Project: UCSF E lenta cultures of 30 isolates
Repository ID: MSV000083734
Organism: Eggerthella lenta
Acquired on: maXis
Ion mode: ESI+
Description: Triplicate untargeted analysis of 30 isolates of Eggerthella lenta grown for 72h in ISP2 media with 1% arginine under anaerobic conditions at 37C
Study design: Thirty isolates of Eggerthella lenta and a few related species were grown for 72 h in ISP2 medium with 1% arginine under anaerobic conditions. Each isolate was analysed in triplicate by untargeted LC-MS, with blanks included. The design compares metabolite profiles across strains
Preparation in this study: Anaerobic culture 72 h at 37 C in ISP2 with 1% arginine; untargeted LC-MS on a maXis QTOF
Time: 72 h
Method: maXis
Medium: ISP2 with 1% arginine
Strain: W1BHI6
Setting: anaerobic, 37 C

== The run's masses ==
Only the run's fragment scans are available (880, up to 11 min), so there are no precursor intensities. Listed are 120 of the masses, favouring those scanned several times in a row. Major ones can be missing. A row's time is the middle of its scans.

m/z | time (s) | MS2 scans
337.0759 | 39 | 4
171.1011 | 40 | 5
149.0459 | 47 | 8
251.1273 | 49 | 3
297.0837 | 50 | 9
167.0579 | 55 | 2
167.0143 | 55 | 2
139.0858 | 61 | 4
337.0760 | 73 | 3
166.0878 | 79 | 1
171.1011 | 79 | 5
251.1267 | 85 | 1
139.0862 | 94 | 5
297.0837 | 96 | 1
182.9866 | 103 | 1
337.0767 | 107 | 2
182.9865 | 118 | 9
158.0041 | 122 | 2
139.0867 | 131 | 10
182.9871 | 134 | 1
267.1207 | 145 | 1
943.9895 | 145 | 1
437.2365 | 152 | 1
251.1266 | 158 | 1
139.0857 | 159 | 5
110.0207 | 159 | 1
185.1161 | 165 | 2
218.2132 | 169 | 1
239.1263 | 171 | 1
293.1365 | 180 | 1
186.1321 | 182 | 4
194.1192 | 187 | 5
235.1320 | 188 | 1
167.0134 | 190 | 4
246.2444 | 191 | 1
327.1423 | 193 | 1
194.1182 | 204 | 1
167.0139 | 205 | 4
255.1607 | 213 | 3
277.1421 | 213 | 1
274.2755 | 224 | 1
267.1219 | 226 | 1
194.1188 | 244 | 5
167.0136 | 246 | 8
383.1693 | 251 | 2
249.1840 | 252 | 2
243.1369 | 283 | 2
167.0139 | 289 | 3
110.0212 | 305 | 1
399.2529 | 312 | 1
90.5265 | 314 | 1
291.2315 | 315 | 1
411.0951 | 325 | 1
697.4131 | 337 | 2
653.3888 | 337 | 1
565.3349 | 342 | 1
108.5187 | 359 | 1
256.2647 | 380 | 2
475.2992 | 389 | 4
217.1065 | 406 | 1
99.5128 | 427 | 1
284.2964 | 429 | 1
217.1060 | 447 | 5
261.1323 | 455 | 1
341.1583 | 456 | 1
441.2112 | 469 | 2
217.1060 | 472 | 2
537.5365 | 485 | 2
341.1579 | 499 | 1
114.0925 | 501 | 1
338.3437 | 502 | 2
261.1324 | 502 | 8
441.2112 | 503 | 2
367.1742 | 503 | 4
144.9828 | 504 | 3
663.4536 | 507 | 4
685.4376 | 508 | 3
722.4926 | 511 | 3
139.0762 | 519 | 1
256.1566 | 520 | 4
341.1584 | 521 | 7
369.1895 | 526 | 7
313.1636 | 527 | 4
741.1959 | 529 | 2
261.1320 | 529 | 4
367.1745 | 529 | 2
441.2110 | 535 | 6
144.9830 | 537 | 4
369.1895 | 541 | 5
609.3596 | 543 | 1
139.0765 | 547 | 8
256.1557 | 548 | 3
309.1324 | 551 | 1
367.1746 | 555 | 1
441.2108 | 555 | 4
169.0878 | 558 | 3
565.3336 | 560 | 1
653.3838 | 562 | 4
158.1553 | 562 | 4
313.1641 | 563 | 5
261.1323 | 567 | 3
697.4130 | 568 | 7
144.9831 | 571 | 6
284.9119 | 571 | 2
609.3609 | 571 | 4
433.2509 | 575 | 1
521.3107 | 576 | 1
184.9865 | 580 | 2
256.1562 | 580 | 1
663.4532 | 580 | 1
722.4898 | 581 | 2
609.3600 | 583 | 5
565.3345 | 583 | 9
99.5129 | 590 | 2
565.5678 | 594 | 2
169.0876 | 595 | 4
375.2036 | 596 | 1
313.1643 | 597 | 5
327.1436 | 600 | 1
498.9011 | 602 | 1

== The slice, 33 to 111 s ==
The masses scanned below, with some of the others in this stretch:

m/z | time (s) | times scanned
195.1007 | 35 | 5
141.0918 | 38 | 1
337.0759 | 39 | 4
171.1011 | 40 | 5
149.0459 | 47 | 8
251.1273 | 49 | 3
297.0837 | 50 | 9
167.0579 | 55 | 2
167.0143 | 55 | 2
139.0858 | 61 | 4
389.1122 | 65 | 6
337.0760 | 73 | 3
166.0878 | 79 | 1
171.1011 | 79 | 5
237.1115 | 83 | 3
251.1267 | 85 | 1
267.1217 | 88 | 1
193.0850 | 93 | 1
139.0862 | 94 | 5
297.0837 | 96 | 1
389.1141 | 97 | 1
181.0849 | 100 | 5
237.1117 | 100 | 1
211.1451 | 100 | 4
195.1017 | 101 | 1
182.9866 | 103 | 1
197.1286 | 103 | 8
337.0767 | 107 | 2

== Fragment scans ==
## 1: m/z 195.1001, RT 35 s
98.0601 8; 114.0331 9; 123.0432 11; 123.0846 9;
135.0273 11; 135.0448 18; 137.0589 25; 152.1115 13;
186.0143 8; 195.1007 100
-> Ion formula probably C9H16NaO3+. This scan alone may not settle the call.

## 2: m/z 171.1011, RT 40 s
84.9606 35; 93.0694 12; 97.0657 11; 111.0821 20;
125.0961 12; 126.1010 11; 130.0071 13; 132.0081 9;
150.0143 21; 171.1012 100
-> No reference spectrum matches. Formula: undetermined. Neutral losses: CH2O2 to 125.0961. By mass alone: 97.0657 C6H9O+, 93.0694 C7H9+.

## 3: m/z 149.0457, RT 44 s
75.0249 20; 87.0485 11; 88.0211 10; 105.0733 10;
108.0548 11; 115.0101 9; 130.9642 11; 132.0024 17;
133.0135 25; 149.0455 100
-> Ion formula probably C6H13S2+.

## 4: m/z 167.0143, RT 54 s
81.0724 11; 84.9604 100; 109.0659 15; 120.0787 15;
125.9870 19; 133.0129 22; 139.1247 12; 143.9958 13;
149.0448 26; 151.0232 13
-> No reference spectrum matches. Formula: undetermined.

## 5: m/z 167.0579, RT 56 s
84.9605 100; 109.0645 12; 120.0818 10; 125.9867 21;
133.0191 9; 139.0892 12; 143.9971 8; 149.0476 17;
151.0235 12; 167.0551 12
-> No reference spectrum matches. Formula: undetermined. Neutral losses: H2O to 149.0476.

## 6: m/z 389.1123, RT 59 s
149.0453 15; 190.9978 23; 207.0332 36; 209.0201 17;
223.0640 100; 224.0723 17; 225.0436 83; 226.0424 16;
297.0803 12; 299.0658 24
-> Reads as siloxane background ion.

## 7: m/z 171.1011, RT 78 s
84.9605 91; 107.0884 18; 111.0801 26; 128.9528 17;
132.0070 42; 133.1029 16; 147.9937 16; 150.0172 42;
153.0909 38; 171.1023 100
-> Ion formula probably C9H15O3+. This scan alone may not settle the call. Much of the strong signal is not assigned to this ion.

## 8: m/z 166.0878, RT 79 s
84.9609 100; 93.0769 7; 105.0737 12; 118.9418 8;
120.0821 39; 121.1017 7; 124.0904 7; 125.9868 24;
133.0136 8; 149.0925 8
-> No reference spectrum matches. Formula: undetermined. Neutral losses: CH2O2 to 120.0821.

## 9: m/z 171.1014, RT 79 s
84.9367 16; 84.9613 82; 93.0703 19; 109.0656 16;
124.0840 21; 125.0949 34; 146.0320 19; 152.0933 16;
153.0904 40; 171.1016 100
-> Ion formula probably C9H15O3+. Much of the strong signal is not assigned to this ion.

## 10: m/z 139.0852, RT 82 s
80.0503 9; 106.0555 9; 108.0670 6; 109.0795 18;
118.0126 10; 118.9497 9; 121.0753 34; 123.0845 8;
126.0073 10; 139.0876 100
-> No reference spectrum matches. Formula: undetermined. Neutral losses: H2O to 121.0753.

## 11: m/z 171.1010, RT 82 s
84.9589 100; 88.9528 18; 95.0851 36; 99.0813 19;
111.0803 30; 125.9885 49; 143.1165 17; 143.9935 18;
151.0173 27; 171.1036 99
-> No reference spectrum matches. Formula: undetermined. Neutral losses: C2H4O2 to 111.0803. By mass alone: 99.0813 C6H11O+, 95.0851 C7H11+.

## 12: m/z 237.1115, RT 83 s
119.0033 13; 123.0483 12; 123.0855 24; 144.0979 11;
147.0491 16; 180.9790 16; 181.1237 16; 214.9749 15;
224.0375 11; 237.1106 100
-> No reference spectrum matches. Formula: undetermined.

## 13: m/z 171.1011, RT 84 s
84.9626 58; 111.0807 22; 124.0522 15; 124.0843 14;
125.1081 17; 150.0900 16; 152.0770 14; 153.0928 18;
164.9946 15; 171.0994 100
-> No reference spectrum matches. Formula: undetermined. Neutral losses: C2H4O2 to 111.0807. By mass alone: 125.1081 C7H13N2+.

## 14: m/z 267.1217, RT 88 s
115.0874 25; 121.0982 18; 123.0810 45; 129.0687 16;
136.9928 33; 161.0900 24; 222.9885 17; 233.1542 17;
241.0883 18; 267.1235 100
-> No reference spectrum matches. Formula: undetermined. By mass alone: 123.0810 C8H11O+, 115.0874 C5H11N2O+.

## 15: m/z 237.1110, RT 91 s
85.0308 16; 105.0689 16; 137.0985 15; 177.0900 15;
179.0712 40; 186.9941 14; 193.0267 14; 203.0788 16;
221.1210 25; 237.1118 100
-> Ion formula probably C13H17O4+. This scan alone may not settle the call.

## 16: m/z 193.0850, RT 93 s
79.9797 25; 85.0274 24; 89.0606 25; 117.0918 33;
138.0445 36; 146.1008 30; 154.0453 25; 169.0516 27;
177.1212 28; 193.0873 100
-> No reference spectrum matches. Formula: undetermined. By mass alone: 117.0918 C6H13O2+, 89.0606 C4H9O2+. Possible markers: 89.0606 (polyethylene glycol unit).

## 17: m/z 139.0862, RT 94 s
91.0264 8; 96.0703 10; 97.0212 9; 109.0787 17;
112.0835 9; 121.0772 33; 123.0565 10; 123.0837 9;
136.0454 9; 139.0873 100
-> The ion is C7H11N2O+. This scan alone may not settle the call.

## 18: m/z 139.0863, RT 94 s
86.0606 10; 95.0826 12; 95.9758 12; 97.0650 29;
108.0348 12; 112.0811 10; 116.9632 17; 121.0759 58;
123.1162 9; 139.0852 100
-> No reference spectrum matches. Formula candidates: C7H11N2O+, score 0.70. Top candidate: [M+H]+ of C7H10N2O. Under C7H11N2O+: assigned product ions: 121.0759 C7H9N2+, 97.0650 C6H9O+, 86.0606 C4H8NO+. Neutral losses: H2O to 121.0759.

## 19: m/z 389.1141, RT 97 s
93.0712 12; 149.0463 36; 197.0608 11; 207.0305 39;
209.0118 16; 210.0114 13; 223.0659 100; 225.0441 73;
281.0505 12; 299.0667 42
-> Reads as siloxane background ion.

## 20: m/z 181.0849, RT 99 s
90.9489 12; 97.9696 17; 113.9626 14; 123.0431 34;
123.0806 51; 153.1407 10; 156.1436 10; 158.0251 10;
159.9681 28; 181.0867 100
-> Reads as inorganic or metal-containing ion. This scan alone may not settle the call.

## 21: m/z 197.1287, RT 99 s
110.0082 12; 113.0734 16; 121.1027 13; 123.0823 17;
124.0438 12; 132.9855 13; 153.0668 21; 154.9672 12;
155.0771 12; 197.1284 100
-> Ion formula probably C10H17N2O2+.

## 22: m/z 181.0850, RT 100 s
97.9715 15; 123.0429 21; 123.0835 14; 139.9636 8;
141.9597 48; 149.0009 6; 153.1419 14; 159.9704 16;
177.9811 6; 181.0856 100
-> The ion is C10H13O3+. This scan alone may not settle the call.

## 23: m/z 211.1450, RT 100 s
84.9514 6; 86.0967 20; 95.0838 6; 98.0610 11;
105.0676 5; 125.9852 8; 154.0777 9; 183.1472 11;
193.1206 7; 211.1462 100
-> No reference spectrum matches. Formula: undetermined. By mass alone: 98.0610 C5H8NO+, 86.0967 C5H12N+. Possible markers: 86.0967 (leucine or isoleucine immonium).

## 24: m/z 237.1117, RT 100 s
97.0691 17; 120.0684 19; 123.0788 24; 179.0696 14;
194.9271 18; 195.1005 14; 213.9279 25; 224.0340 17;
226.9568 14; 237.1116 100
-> Ion formula probably C13H17O4+. This scan alone may not settle the call. Much of the strong signal is not assigned to this ion.

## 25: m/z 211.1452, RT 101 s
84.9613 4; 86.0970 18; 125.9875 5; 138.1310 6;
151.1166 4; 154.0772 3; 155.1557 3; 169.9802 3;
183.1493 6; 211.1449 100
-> Ion formula probably C11H19N2O2+.

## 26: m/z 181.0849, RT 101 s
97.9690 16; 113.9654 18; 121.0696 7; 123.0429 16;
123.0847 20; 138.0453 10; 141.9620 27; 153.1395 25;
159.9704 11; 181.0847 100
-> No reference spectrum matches. Formula: undetermined.

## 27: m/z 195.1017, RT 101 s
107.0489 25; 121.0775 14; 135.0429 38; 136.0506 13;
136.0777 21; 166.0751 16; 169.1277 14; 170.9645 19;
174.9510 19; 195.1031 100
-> Ion formula probably C11H15O3+. This spectrum alone may not be enough to confirm it.

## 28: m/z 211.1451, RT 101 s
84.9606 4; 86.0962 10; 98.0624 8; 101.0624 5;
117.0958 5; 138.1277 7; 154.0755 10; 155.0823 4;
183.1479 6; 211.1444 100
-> [M+H]+ of C11H18N2O2; a weak lead is Cyclo(proline-leucine), CC(C)CC1NC(=O)C2CCCN2C1=O or something close to it.

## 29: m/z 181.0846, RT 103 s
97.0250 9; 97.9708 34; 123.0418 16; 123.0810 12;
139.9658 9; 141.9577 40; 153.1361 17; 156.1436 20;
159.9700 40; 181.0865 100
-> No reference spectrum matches. Formula: undetermined. By mass alone: 123.0810 C8H11O+.

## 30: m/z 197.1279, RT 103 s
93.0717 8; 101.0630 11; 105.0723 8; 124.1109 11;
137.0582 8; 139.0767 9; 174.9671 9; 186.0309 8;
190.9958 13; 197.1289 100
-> Ion formula probably C10H17N2O2+. This scan alone may not settle the call.

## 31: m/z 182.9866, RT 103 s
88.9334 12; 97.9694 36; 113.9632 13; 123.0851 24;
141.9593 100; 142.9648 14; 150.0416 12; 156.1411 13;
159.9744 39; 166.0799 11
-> Reads as inorganic or metal-containing ion. This scan alone may not settle the call.

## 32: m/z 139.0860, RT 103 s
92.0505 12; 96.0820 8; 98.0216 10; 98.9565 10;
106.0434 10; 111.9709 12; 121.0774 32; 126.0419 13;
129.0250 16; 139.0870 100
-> The ion is C7H11N2O+. This scan alone may not settle the call.

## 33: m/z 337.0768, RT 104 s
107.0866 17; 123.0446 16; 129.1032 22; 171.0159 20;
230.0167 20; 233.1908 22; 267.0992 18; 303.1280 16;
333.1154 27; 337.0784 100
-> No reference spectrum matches. Formula: undetermined. By mass alone: 129.1032 C6H13N2O+, 123.0446 C7H7O2+, 107.0866 C8H11+.

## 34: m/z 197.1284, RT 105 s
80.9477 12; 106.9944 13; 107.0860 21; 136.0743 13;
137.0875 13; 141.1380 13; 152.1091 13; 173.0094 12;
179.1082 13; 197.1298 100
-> Ion formula probably C10H17N2O2+.

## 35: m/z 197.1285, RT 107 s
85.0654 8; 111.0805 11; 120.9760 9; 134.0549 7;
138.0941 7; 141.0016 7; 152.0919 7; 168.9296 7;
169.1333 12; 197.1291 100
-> Ion formula probably C10H17N2O2+.

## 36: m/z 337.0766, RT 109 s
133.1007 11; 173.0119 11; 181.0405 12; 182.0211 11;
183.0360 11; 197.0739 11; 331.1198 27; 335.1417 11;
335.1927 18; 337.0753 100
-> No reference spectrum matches. Formula: undetermined. By mass alone: 133.1007 C10H13+.

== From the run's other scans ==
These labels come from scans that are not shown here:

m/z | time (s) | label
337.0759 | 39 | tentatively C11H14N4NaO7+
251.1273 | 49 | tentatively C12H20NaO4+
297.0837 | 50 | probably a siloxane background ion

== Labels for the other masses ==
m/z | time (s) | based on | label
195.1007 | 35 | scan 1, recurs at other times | tentatively C9H16NaO3+ (perhaps background, or a peak's tail)
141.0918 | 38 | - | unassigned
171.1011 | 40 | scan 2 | unassigned
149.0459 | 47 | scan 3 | tentatively C6H13S2+
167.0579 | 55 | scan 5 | unassigned
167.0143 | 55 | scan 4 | unassigned
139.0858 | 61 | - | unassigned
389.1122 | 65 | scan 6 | probably a siloxane background ion
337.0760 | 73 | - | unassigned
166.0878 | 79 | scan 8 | unassigned
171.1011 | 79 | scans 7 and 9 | tentatively C9H15O3+ (the spectrum may be mixed)
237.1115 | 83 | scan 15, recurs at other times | tentatively C13H17O4+ (perhaps background, or a peak's tail)
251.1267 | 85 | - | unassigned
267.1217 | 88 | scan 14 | unassigned
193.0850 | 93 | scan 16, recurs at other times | unassigned (perhaps background, or a peak's tail)
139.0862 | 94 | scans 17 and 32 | probably C7H11N2O+
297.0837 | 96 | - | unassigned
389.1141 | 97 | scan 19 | probably a siloxane background ion
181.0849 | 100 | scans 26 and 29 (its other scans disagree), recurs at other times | unassigned (perhaps background, or a peak's tail)
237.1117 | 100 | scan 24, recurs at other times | tentatively C13H17O4+ (the spectrum may be mixed) (perhaps background, or a peak's tail)
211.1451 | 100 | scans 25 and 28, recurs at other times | tentatively Cyclo(proline-leucine) or an isomer, C11H18N2O2 [M+H]+ (perhaps background, or a peak's tail)
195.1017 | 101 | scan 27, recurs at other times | tentatively C11H15O3+ (perhaps background, or a peak's tail)
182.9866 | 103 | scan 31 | probably an inorganic or metal-containing ion
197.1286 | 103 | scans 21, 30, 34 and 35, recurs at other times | tentatively C10H17N2O2+ (perhaps background, or a peak's tail)
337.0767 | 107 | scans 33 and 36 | unassigned